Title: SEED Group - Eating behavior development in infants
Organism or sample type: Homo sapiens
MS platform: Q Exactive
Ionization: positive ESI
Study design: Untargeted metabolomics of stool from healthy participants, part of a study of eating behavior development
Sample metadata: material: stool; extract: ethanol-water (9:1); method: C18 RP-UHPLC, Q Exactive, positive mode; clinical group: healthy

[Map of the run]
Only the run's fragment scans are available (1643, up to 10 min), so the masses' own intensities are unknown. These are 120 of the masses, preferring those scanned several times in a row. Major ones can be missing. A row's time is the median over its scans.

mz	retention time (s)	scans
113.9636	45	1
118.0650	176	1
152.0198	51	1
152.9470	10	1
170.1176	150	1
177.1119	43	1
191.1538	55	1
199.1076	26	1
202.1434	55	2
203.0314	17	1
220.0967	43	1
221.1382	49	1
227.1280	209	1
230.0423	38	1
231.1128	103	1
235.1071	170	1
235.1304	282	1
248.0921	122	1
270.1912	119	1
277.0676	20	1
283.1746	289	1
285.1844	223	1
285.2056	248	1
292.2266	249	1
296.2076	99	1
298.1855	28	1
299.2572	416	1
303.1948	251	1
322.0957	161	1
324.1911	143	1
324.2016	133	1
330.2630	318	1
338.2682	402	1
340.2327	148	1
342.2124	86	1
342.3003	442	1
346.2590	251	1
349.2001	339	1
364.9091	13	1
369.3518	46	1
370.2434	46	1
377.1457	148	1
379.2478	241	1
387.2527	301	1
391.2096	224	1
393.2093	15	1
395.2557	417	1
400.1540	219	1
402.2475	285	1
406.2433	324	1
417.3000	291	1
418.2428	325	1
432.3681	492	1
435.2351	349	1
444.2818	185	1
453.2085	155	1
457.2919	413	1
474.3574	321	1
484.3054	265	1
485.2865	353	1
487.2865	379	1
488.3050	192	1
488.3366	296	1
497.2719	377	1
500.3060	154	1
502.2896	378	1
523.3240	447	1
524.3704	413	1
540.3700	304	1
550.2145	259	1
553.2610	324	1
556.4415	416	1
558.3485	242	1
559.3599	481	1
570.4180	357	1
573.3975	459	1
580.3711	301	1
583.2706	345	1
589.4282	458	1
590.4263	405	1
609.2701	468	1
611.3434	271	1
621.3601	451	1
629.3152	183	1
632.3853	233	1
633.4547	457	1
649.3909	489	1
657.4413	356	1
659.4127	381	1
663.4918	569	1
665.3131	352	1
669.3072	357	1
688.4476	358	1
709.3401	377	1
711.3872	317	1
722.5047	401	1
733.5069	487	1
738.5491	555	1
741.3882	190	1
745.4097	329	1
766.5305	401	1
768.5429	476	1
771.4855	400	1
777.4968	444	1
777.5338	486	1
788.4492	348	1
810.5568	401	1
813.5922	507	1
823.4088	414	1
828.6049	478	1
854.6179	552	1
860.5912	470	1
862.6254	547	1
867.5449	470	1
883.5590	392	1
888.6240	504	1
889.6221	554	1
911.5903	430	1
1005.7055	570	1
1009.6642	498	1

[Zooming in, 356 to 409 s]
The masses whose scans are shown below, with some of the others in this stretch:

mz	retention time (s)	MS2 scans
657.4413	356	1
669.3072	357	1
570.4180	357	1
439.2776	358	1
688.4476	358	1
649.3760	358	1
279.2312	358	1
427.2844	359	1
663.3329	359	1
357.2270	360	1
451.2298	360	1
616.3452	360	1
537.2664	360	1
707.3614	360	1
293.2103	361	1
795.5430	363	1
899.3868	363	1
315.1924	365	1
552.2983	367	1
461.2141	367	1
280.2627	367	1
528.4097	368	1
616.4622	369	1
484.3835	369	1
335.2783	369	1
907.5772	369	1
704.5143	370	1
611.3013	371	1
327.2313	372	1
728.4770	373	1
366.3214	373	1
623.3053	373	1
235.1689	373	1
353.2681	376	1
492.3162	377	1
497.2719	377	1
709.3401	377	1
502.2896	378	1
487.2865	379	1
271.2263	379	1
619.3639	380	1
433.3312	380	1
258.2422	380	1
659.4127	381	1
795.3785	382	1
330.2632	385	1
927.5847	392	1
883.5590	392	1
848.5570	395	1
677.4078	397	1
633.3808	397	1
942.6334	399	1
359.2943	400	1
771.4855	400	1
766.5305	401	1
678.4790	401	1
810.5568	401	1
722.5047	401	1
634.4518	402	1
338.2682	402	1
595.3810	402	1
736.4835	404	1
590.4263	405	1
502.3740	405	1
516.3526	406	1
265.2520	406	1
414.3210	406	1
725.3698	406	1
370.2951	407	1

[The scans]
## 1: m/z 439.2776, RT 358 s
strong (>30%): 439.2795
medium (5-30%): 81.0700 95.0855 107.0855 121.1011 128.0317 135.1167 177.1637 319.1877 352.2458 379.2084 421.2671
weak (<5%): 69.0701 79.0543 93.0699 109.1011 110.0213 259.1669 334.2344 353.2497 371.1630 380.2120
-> Best ion formula, uncertain: C21H40N2NaO6+. This scan alone may not settle the call. Confidence 0.84.
Peak assignments:
- 69.0701 C5H9+
- 79.0543 C6H7+
- 81.0700 C6H9+
- 93.0699 C7H9+
- 95.0855 C7H11+
- 107.0855 C8H11+
- 109.1011 C8H13+
- 110.0213 C3H5NNaO2+
- 121.1011 C9H13+
- 128.0317 C3H7NNaO3+
- 135.1167 C10H15+
- 177.1637 C13H21+
- 259.1669 C15H24NaO2+
- 334.2344 C18H33NNaO3+
- 352.2458 C18H35NNaO4+ loss of C3H5NO2
- 379.2084 C19H32NaO6+ loss of C2H8N2
- 421.2671 C21H38N2NaO5+ loss of H2O
- 439.2795 precursor

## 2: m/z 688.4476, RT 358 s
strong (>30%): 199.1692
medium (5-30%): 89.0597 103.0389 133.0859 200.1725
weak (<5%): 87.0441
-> Tentatively CCCCCCCCCC(=O)OCCOCCOCCOCCOCCOCCOCCOCCOCCOCCOCC(=O)O (C32H62O14, [M+NH4]+). Confidence 0.50. Likely class: Carboxylic acids and derivatives.
Candidates for C32H62O14 [M+NH4]+, with the chance of each:
- CCCCCCCCCC(=O)OCCOCCOCCOCCOCCOCCOCCOCCOCCOCCOCC(=O)O (0.50)
- CCCCCCCCCC(=O)OCCOC(=O)COCCOCCOCCOCCOCCOCCOCCOCCOCCO (in silico) (0.05)
- other (0.45)
Peak assignments:
- 87.0441 C4H7O2+
- 89.0597 C4H9O2+
- 103.0389 C4H7O3+
- 199.1692 C12H23O2+

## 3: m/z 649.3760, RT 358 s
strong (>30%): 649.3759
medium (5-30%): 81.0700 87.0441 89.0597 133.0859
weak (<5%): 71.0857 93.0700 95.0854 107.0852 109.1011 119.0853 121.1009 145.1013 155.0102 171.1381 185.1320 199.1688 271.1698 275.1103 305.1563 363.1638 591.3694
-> Tentatively CCCCCCCCCC(=O)OCCOCCOCCOCCOCCOCCOCCOCCOCCOCC(=O)O (C30H58O13, [M+Na]+). Confidence 0.65.
Candidates for C30H58O13 [M+Na]+, with the chance of each:
- CCCCCCCCCC(=O)OCCOCCOCCOCCOCCOCCOCCOCCOCCOCC(=O)O (0.65)
- other (0.35)
Peak assignments:
- 71.0857 C5H11+
- 81.0700 C6H9+
- 87.0441 C4H7O2+
- 89.0597 C4H9O2+
- 93.0700 C7H9+
- 95.0854 C7H11+
- 107.0852 C8H11+
- 109.1011 C8H13+
- 119.0853 C9H11+
- 121.1009 C9H13+
- 145.1013 C11H13+
- 171.1381 C10H19O2+
- 185.1320 C14H17+
- 199.1688 C12H23O2+
- 271.1698 C18H23O2+
- 275.1103 C10H20NaO7+
- 305.1563 C12H26NaO7+
- 591.3694 C28H56NaO11+ loss of C2H2O2
- 649.3759 precursor

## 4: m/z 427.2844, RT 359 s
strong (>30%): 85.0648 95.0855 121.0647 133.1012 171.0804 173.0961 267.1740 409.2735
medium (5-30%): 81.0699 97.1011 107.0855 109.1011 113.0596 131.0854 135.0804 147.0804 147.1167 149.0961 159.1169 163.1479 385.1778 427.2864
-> C27H39O4+; most likely C27H38O4 as [M+H]+. No structure assigned. Confidence 0.92. Likely class: Steroids and steroid derivatives.
Peak assignments:
- 81.0699 C6H9+
- 85.0648 C5H9O+
- 95.0855 C7H11+
- 97.1011 C7H13+
- 107.0855 C8H11+
- 109.1011 C8H13+
- 113.0596 C6H9O2+
- 121.0647 C8H9O+
- 131.0854 C10H11+
- 135.0804 C9H11O+
- 147.0804 C10H11O+
- 147.1167 C11H15+
- 149.0961 C10H13O+
- 159.1169 C12H15+
- 163.1479 C12H19+
- 171.0804 C12H11O+
- 173.0961 C12H13O+
- 267.1740 C19H23O+
- 409.2735 C27H37O3+ loss of H2O
- 427.2864 precursor

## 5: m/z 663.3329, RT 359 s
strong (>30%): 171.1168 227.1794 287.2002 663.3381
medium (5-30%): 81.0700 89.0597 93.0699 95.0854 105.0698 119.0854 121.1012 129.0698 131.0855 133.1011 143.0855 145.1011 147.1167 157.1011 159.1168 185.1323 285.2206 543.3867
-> By mass alone: 171.1168 C13H15+, 159.1168 C12H15+, 157.1011 C12H13+, 147.1167 C11H15+, 145.1011 C11H13+, 143.0855 C11H11+, 131.0855 C10H11+, 129.0698 C10H9+, 121.1012 C9H13+, 119.0854 C9H11+, 105.0698 C8H9+, 95.0854 C7H11+, 93.0699 C7H9+, 89.0597 C4H9O2+, 81.0700 C6H9+. Tentative formulas, best first: C30H51N2O14+, score 0.22. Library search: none.

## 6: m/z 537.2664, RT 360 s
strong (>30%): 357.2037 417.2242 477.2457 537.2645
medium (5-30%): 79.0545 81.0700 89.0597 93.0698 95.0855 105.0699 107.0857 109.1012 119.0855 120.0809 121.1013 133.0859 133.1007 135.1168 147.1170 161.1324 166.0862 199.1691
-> Precursor loses C2H4O2 to 477.2457, C6H12O6 to 357.2037. By mass alone: 161.1324 C12H17+, 147.1170 C11H15+, 135.1168 C10H15+, 121.1013 C9H13+, 120.0809 C8H10N+, 119.0855 C9H11+, 109.1012 C8H13+, 107.0857 C8H11+, 105.0699 C8H9+, 95.0855 C7H11+, 93.0698 C7H9+, 89.0597 C4H9O2+, 81.0700 C6H9+, 79.0545 C6H7+. Formula: undetermined. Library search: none.

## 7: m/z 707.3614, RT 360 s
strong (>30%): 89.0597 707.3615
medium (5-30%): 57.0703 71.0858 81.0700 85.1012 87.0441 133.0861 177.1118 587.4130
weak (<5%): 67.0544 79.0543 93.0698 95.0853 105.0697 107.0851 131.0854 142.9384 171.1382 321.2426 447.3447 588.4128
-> By mass alone: 171.1382 C10H19O2+, 131.0854 C10H11+, 107.0851 C8H11+, 105.0697 C8H9+, 95.0853 C7H11+, 93.0698 C7H9+, 89.0597 C4H9O2+, 87.0441 C4H7O2+, 85.1012 C6H13+, 81.0700 C6H9+, 79.0543 C6H7+, 71.0858 C5H11+, 67.0544 C5H7+, 57.0703 C4H9+. Formula: undetermined. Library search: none.

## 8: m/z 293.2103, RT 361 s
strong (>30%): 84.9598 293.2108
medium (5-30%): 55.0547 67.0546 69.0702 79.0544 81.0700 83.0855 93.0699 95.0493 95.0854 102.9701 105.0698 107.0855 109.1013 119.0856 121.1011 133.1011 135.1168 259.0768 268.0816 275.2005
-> Ion formula C18H29O3+; adduct and structure open. Confidence 1.00. Likely class: Fatty Acyls.
Peak assignments:
- 55.0547 C4H7+
- 67.0546 C5H7+
- 69.0702 C5H9+
- 79.0544 C6H7+
- 81.0700 C6H9+
- 83.0855 C6H11+
- 93.0699 C7H9+
- 95.0493 C6H7O+
- 95.0854 C7H11+
- 105.0698 C8H9+
- 107.0855 C8H11+
- 109.1013 C8H13+
- 119.0856 C9H11+
- 121.1011 C9H13+
- 135.1168 C10H15+
- 275.2005 C18H27O2+ loss of H2O
- 293.2108 precursor

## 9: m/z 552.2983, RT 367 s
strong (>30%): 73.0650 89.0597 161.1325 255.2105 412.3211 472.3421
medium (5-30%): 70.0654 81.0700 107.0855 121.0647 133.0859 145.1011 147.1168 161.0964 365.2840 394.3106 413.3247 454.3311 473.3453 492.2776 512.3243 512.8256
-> C29H46NO7S+; most likely C29H45NO7S as [M+H]+. No structure assigned. Confidence 0.71.
Peak assignments:
- 70.0654 C4H8N+
- 73.0650 C4H9O+
- 81.0700 C6H9+
- 107.0855 C8H11+
- 121.0647 C8H9O+
- 145.1011 C11H13+
- 147.1168 C11H15+
- 161.0964 C11H13O+
- 161.1325 C12H17+
- 255.2105 C19H27+
- 365.2840 C26H37O+
- 394.3106 C27H40NO+
- 412.3211 C27H42NO2+
- 454.3311 C29H44NO3+ loss of H2O4S
- 472.3421 C29H46NO4+ loss of SO3
- 492.2776 C27H42NO5S+ loss of C2H4O2

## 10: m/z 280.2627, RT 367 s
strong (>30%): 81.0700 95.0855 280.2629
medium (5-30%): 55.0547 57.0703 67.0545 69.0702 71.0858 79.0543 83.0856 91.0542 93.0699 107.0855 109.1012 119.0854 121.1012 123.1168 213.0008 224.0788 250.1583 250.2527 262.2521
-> Ion formula C18H34NO+; adduct and structure open. Possibly formed in the source. Confidence 0.99.
Peak assignments:
- 55.0547 C4H7+
- 57.0703 C4H9+
- 67.0545 C5H7+
- 69.0702 C5H9+
- 71.0858 C5H11+
- 79.0543 C6H7+
- 81.0700 C6H9+
- 83.0856 C6H11+
- 91.0542 C7H7+
- 93.0699 C7H9+
- 95.0855 C7H11+
- 107.0855 C8H11+
- 109.1012 C8H13+
- 119.0854 C9H11+
- 121.1012 C9H13+
- 123.1168 C9H15+
- 250.2527 C17H32N+ loss of CH2O
- 262.2521 C18H32N+ loss of H2O
- 280.2629 precursor

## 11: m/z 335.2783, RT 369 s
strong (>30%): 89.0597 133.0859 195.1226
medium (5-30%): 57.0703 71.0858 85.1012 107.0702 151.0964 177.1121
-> C18H39O5+; most likely C18H38O5 as [M+H]+. No structure assigned. Confidence 0.97. Likely class: Organooxygen compounds.
Peak assignments:
- 57.0703 C4H9+
- 71.0858 C5H11+
- 85.1012 C6H13+
- 107.0702 C4H11O3+
- 151.0964 C6H15O4+
- 195.1226 C8H19O5+

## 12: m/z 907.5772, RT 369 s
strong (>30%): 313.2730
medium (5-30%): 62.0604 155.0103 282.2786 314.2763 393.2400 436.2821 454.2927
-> Ion formula C42H89N2O14P2+; adduct and structure open. Confidence 0.99. Likely class: Glycerophospholipids.
Peak assignments:
- 62.0604 C2H8NO+
- 155.0103 C3H8O5P+
- 282.2786 C18H36NO+
- 313.2730 C19H37O3+

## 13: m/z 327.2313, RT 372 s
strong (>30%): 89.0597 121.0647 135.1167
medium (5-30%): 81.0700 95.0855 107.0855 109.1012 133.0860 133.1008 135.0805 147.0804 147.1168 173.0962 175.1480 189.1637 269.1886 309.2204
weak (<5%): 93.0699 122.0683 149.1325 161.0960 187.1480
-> C22H31O2+; most likely C22H30O2 as [M+H]+. No structure assigned. Confidence 0.78. Likely class: Steroids and steroid derivatives.
Candidates for C22H30O2 [M+H]+, with the chance of each:
- CC(C=O)C1CCC2C3CCC4=CC(=O)C=CC4(C)C3CCC12C (0.26)
- C=CCOC1CCC2C3CCc4cc(OC)ccc4C3CCC12C (0.03)
- other (0.71)
Peak assignments:
- 81.0700 C6H9+
- 93.0699 C7H9+
- 95.0855 C7H11+
- 107.0855 C8H11+
- 109.1012 C8H13+
- 121.0647 C8H9O+
- 135.0805 C9H11O+
- 135.1167 C10H15+
- 147.0804 C10H11O+
- 147.1168 C11H15+
- 149.1325 C11H17+
- 161.0960 C11H13O+
- 173.0962 C12H13O+
- 175.1480 C13H19+
- 187.1480 C14H19+
- 189.1637 C14H21+
- 269.1886 C19H25O+ loss of C3H6O
- 309.2204 C22H29O+ loss of H2O

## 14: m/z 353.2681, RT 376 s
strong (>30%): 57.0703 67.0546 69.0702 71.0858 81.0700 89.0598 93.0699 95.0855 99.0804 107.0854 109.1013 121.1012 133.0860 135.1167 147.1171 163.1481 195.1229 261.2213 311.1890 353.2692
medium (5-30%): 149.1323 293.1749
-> Ion formula C21H37O4+; adduct and structure open. Confidence 1.00.
Peak assignments:
- 57.0703 C4H9+
- 67.0546 C5H7+
- 69.0702 C5H9+
- 71.0858 C5H11+
- 81.0700 C6H9+
- 93.0699 C7H9+
- 95.0855 C7H11+
- 99.0804 C6H11O+
- 107.0854 C8H11+
- 109.1013 C8H13+
- 121.1012 C9H13+
- 135.1167 C10H15+
- 147.1171 C11H15+
- 149.1323 C11H17+
- 163.1481 C12H19+
- 261.2213 C18H29O+ loss of C3H8O3
- 353.2692 precursor

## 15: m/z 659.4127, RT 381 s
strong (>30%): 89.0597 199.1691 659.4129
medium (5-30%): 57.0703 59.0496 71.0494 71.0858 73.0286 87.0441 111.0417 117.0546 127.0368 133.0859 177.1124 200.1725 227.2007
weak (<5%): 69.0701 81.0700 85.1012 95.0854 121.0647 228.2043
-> By mass alone: 117.0546 C5H9O3+, 95.0854 C7H11+, 89.0597 C4H9O2+, 87.0441 C4H7O2+, 85.1012 C6H13+, 81.0700 C6H9+, 73.0286 C3H5O2+, 71.0858 C5H11+, 71.0494 C4H7O+, 69.0701 C5H9+, 59.0496 C3H7O+, 57.0703 C4H9+. Formula: undetermined. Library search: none.

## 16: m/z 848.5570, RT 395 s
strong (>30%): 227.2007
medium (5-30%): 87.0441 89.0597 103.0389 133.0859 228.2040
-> C40H82NO17+; most likely C40H78O17 as [M+NH4]+. No structure assigned. Confidence 0.94. Likely class: Carboxylic acids and derivatives.
Candidates for C40H78O17 [M+NH4]+, with the chance of each:
- CCCCCCCCCCCC(=O)OCCOCCOCCOCCOCCOCCOCCOCCOCCOCCOCCOCCOCCOCC(=O)O (in silico) (0.19)
- other (0.81)
Peak assignments:
- 87.0441 C4H7O2+
- 89.0597 C4H9O2+
- 103.0389 C4H7O3+
- 227.2007 C14H27O2+

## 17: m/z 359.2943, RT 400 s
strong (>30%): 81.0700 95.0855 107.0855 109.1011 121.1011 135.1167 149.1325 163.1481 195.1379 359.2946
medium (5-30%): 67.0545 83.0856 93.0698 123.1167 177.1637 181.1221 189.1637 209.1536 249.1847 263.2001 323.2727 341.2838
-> Ion formula C24H39O2+; adduct and structure open. Confidence 1.00. Likely class: Steroids and steroid derivatives.
Peak assignments:
- 67.0545 C5H7+
- 81.0700 C6H9+
- 83.0856 C6H11+
- 93.0698 C7H9+
- 95.0855 C7H11+
- 107.0855 C8H11+
- 109.1011 C8H13+
- 121.1011 C9H13+
- 123.1167 C9H15+
- 135.1167 C10H15+
- 149.1325 C11H17+
- 163.1481 C12H19+
- 177.1637 C13H21+
- 181.1221 C11H17O2+
- 189.1637 C14H21+
- 195.1379 C12H19O2+
- 209.1536 C13H21O2+
- 249.1847 C16H25O2+
- 263.2001 C17H27O2+ loss of C7H12
- 323.2727 C24H35+ loss of 2 H2O
- 341.2838 C24H37O+ loss of H2O
- 359.2946 precursor

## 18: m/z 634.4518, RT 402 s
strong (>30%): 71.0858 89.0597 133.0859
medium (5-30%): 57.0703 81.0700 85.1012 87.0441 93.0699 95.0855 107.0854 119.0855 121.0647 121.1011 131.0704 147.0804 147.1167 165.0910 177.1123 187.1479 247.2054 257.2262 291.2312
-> C33H60O10, seen as [M+NH4]+. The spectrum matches Nonoxynol-9, C(COCCOCCOCCOCCOCCOCCOCCO)OCCOc1ccc(CCCCCCCCC)cc1 (MSI level 2). A positional isomer or stereoisomer could give the same spectrum. (Benzenoids > Phenol ethers).
Peak assignments:
- 57.0703 C4H9+ from *CCCC
- 71.0858 C5H11+ from *CCCCC
- 85.1012 C6H13+ from *CCCCCC
- 87.0441 C4H7O2+
- 89.0597 C4H9O2+ from *CCOCCO
- 93.0699 C7H9+
- 119.0855 C9H11+
- 121.0647 C8H9O+
- 131.0704 C6H11O3+
- 147.0804 C10H11O+
- 165.0910 C10H13O2+
- 177.1123 C8H17O4+ from *CCOCCOCCOCCO
- 247.2054 C17H27O+ from *CCOc1ccc(CCCCCCCCC)cc1
- 291.2312 C19H31O2+ from *CCOCCOc1ccc(CCCCCCCCC)cc1

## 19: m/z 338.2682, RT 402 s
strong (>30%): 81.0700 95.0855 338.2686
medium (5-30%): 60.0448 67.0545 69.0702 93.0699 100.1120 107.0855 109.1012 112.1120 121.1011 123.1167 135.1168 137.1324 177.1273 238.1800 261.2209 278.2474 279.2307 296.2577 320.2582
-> Ion formula C20H36NO3+; adduct and structure open. Confidence 1.00.
Peak assignments:
- 60.0448 C2H6NO+
- 67.0545 C5H7+
- 69.0702 C5H9+
- 81.0700 C6H9+
- 93.0699 C7H9+
- 95.0855 C7H11+
- 100.1120 C6H14N+
- 107.0855 C8H11+
- 109.1012 C8H13+
- 112.1120 C7H14N+
- 121.1011 C9H13+
- 123.1167 C9H15+
- 135.1168 C10H15+
- 137.1324 C10H17+
- 177.1273 C12H17O+
- 238.1800 C14H24NO2+
- 261.2209 C18H29O+ loss of C2H7NO2
- 278.2474 C18H32NO+ loss of C2H4O2
- 279.2307 C18H31O2+ loss of C2H5NO
- 296.2577 C18H34NO2+ loss of C2H2O
- 320.2582 C20H34NO2+ loss of H2O
- 338.2686 precursor

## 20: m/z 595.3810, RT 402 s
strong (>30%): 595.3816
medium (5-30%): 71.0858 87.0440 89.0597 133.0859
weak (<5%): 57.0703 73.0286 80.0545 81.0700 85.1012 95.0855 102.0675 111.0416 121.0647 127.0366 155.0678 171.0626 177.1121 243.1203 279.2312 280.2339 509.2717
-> C31H56NaO9+; most likely C31H56O9 as [M+Na]+. No structure assigned. Confidence 0.96. Likely class: Benzene and substituted derivatives.
Candidates for C31H56O9 [M+Na]+, with the chance of each:
- CCCCCCC(C)(C)c1ccc(OCCOCCOCCOCCOCCOCCOCCOCCO)cc1 (0.20)
- CCCCCCCCCc1ccc(OCCOCCOCCOCCOCCOCCOCCOCCO)cc1 (0.07)
- other (0.73)
Peak assignments:
- 57.0703 C4H9+
- 71.0858 C5H11+
- 73.0286 C3H5O2+
- 81.0700 C6H9+
- 85.1012 C6H13+
- 87.0440 C4H7O2+
- 95.0855 C7H11+
- 111.0416 C4H8NaO2+
- 121.0647 C8H9O+
- 127.0366 C4H8NaO3+
- 155.0678 C6H12NaO3+
- 171.0626 C6H12NaO4+
- 243.1203 C10H20NaO5+
- 279.2312 C18H31O2+
- 509.2717 C25H42NaO9+ loss of C6H14
- 595.3816 precursor

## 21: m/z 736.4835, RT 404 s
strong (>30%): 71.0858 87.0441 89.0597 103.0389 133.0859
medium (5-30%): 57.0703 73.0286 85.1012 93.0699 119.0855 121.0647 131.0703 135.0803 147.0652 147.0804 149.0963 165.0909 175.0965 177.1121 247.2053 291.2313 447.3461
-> C37H70NO13+; most likely C37H66O13 as [M+NH4]+. No structure assigned. Confidence 0.98. Likely class: Phenol ethers.
Candidates for C37H66O13 [M+NH4]+, with the chance of each:
- CCCCCCCCCc1ccc(OCCOCCOCCOCCOCCOCCOCCOCCOCCOCCOCC(=O)O)cc1 (0.45)
- CCC(C)CCC(CC)c1ccc(OCCOCCOCCOCCOCCOCCOCCOCCOCCOCCOCC(=O)O)cc1 (0.07)
- other (0.48)
Peak assignments:
- 57.0703 C4H9+
- 71.0858 C5H11+
- 73.0286 C3H5O2+
- 85.1012 C6H13+
- 87.0441 C4H7O2+
- 89.0597 C4H9O2+
- 93.0699 C7H9+
- 103.0389 C4H7O3+
- 119.0855 C9H11+
- 121.0647 C8H9O+
- 131.0703 C6H11O3+
- 135.0803 C9H11O+
- 147.0652 C6H11O4+
- 147.0804 C10H11O+
- 149.0963 C10H13O+
- 165.0909 C10H13O2+
- 175.0965 C8H15O4+
- 177.1121 C8H17O4+
- 247.2053 C17H27O+
- 291.2313 C19H31O2+

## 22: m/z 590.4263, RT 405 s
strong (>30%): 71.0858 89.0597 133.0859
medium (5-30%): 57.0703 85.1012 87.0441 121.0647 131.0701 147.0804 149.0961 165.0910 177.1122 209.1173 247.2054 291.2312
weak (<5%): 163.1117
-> Appears at about the same time as scan 20, and together they fit one molecule, C31H56O9, as [M+Na]+ there and [M+NH4]+ here. [M+NH4]+ of C31H56O9; a weak lead is CCCCCCCCCc1ccc(OCCOCCOCCOCCOCCOCCOCCOCCO)cc1 or something close to it. Confidence 0.52. Likely class: Phenol ethers.
Candidates for C31H56O9 [M+NH4]+, with the chance of each:
- CCCCCCCCCc1ccc(OCCOCCOCCOCCOCCOCCOCCOCCO)cc1 (0.30)
- CCCCCCC(C)(C)c1ccc(OCCOCCOCCOCCOCCOCCOCCOCCO)cc1 (0.20)
- other (0.50)
Peak assignments:
- 57.0703 C4H9+
- 71.0858 C5H11+
- 85.1012 C6H13+
- 87.0441 C4H7O2+
- 121.0647 C8H9O+
- 131.0701 C6H11O3+
- 147.0804 C10H11O+
- 149.0961 C10H13O+
- 163.1117 C11H15O+
- 165.0910 C10H13O2+
- 209.1173 C12H17O3+
- 247.2054 C17H27O+
- 291.2312 C19H31O2+

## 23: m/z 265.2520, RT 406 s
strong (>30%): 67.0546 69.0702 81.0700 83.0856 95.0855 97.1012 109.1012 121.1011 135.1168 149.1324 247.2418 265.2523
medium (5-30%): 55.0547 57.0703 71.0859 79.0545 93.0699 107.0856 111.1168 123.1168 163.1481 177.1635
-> Ion formula C18H33O+; adduct and structure open. Confidence 1.00. Likely class: Fatty Acyls.
Peak assignments:
- 55.0547 C4H7+
- 57.0703 C4H9+
- 67.0546 C5H7+
- 69.0702 C5H9+
- 71.0859 C5H11+
- 79.0545 C6H7+
- 81.0700 C6H9+
- 83.0856 C6H11+
- 93.0699 C7H9+
- 95.0855 C7H11+
- 97.1012 C7H13+
- 107.0856 C8H11+
- 109.1012 C8H13+
- 111.1168 C8H15+
- 121.1011 C9H13+
- 123.1168 C9H15+
- 135.1168 C10H15+
- 149.1324 C11H17+
- 163.1481 C12H19+
- 177.1635 C13H21+ loss of C5H12O
- 247.2418 C18H31+ loss of H2O
- 265.2523 precursor

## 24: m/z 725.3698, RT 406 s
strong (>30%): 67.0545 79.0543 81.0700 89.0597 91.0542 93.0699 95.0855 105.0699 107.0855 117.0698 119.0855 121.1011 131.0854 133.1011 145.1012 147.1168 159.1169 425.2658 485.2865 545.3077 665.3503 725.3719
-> Formula only (level 4): C37H56O14, [M+H]+.
Peak assignments:
- 67.0545 C5H7+
- 79.0543 C6H7+
- 81.0700 C6H9+
- 89.0597 C4H9O2+
- 91.0542 C7H7+
- 93.0699 C7H9+
- 95.0855 C7H11+
- 105.0699 C8H9+
- 107.0855 C8H11+
- 117.0698 C9H9+
- 119.0855 C9H11+
- 121.1011 C9H13+
- 131.0854 C10H11+
- 145.1012 C11H13+
- 147.1168 C11H15+
- 159.1169 C12H15+
- 545.3077 C31H45O8+
- 665.3503 C35H53O12+ loss of C2H4O2
- 725.3719 precursor

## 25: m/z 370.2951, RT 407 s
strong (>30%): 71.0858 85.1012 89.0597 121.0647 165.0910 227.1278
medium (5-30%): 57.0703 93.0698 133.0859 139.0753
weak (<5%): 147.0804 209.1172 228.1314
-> C21H40NO4+; most likely C21H36O4 as [M+NH4]+. No structure assigned. Confidence 0.97. Likely class: Phenol ethers.
Candidates for C21H36O4 [M+NH4]+, with the chance of each:
- CCCCCCC(C)(C)c1ccc(OCCOCCOCCO)cc1 (0.29)
- other (0.71)
Peak assignments:
- 57.0703 C4H9+
- 71.0858 C5H11+
- 85.1012 C6H13+
- 93.0698 C7H9+
- 121.0647 C8H9O+
- 139.0753 C8H11O2+
- 147.0804 C10H11O+
- 165.0910 C10H13O2+
- 227.1278 C12H19O4+

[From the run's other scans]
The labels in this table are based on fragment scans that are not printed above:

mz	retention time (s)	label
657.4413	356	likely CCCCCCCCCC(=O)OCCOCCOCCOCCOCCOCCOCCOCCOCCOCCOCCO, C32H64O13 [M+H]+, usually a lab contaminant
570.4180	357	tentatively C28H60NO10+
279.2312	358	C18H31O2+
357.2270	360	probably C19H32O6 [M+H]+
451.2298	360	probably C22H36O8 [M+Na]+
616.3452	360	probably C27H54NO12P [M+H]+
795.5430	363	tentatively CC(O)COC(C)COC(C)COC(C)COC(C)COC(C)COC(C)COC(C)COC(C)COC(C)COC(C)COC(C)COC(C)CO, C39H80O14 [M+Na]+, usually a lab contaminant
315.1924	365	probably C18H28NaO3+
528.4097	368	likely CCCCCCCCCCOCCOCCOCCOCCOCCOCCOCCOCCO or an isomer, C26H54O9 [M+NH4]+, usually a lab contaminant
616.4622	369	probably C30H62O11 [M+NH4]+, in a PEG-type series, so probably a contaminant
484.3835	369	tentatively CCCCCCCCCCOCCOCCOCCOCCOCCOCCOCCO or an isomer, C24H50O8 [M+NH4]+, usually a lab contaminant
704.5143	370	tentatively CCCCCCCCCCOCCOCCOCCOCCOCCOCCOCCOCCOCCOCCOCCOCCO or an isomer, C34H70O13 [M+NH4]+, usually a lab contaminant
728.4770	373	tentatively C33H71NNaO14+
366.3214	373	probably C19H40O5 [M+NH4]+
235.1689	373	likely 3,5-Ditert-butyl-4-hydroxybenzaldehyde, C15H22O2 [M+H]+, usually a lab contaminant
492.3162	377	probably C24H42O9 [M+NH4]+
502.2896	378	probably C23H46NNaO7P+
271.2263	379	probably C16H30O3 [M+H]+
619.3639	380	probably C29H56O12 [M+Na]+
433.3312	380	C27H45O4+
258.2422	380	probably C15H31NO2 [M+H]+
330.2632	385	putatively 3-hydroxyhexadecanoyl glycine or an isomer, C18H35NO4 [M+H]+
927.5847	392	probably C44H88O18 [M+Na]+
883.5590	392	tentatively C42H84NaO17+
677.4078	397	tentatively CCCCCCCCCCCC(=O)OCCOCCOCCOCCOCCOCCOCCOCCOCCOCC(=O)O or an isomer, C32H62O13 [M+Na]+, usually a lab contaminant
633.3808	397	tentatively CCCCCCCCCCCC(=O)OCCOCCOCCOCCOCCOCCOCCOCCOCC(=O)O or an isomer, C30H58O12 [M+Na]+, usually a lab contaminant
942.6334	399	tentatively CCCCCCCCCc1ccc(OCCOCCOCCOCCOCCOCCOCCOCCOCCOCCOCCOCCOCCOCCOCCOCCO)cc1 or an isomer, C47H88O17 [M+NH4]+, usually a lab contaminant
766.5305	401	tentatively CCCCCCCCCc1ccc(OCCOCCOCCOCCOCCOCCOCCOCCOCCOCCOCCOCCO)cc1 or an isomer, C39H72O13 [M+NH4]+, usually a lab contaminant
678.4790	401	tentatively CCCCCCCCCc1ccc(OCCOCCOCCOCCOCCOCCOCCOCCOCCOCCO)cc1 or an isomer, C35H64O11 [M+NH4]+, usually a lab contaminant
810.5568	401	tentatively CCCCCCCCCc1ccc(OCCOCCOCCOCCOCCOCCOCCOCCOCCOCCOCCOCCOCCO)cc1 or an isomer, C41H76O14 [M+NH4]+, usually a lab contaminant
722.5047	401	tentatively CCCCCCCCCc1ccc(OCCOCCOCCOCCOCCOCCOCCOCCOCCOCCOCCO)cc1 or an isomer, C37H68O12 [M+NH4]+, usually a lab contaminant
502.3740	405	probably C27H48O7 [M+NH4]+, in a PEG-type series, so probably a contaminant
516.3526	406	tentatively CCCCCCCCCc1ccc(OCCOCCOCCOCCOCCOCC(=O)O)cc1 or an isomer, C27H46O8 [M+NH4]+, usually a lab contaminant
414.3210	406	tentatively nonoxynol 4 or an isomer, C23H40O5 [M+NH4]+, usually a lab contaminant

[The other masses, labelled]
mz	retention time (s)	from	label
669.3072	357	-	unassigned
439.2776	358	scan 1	tentatively C21H40N2NaO6+
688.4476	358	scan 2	tentatively CCCCCCCCCC(=O)OCCOCCOCCOCCOCCOCCOCCOCCOCCOCCOCC(=O)O, C32H62O14 [M+NH4]+, usually a lab contaminant
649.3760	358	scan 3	tentatively CCCCCCCCCC(=O)OCCOCCOCCOCCOCCOCCOCCOCCOCCOCC(=O)O, C30H58O13 [M+Na]+, usually a lab contaminant
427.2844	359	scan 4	probably C27H38O4 [M+H]+
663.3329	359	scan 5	unassigned
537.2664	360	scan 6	unassigned
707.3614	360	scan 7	unassigned
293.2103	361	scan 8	C18H29O3+
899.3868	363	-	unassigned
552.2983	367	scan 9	probably C29H45NO7S [M+H]+
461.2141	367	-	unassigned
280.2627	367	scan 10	C18H34NO+
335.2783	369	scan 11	probably C18H38O5 [M+H]+, in a PEG-type series, so probably a contaminant
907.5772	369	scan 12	C42H89N2O14P2+
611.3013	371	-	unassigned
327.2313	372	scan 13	probably C22H30O2 [M+H]+
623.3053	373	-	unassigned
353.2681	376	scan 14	C21H37O4+
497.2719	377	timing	probably [M+Na]+ of the molecule that gives 492.3162 (C24H42O9)
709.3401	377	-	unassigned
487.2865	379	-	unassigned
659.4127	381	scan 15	unassigned
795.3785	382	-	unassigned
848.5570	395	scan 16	probably C40H78O17 [M+NH4]+
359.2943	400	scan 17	C24H39O2+
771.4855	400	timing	probably [M+Na]+ of the molecule that gives 766.5305 (C39H72O13), usually a lab contaminant
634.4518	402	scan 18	putatively Nonoxynol-9, C33H60O10 [M+NH4]+, usually a lab contaminant
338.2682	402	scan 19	C20H36NO3+
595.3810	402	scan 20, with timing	probably [M+Na]+ of the molecule that gives 590.4263 (tentatively CCCCCCCCCc1ccc(OCCOCCOCCOCCOCCOCCOCCOCCO)cc1 or an isomer), usually a lab contaminant
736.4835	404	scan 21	probably C37H66O13 [M+NH4]+
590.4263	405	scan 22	tentatively CCCCCCCCCc1ccc(OCCOCCOCCOCCOCCOCCOCCOCCO)cc1 or an isomer, C31H56O9 [M+NH4]+, usually a lab contaminant
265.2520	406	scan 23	C18H33O+
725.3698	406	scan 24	probably C37H56O14 [M+H]+
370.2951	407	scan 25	probably C21H36O4 [M+NH4]+, in a PEG-type series, so probably a contaminant

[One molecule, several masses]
- At 377 s, 2 masses probably come from one molecule, C24H42O9: 492.3162 [M+NH4]+ and 497.2719 [M+Na]+.
- At 401 s, 2 masses probably come from one molecule, tentatively CCCCCCCCCc1ccc(OCCOCCOCCOCCOCCOCCOCCOCCOCCOCCOCCOCCO)cc1 or an isomer (C39H72O13), usually a lab contaminant: 766.5305 [M+NH4]+ and 771.4855 [M+Na]+.
- At 405 s, 2 masses probably come from one molecule, tentatively CCCCCCCCCc1ccc(OCCOCCOCCOCCOCCOCCOCCOCCO)cc1 or an isomer (C31H56O9), usually a lab contaminant: 590.4263 [M+NH4]+ and 595.3810 [M+Na]+.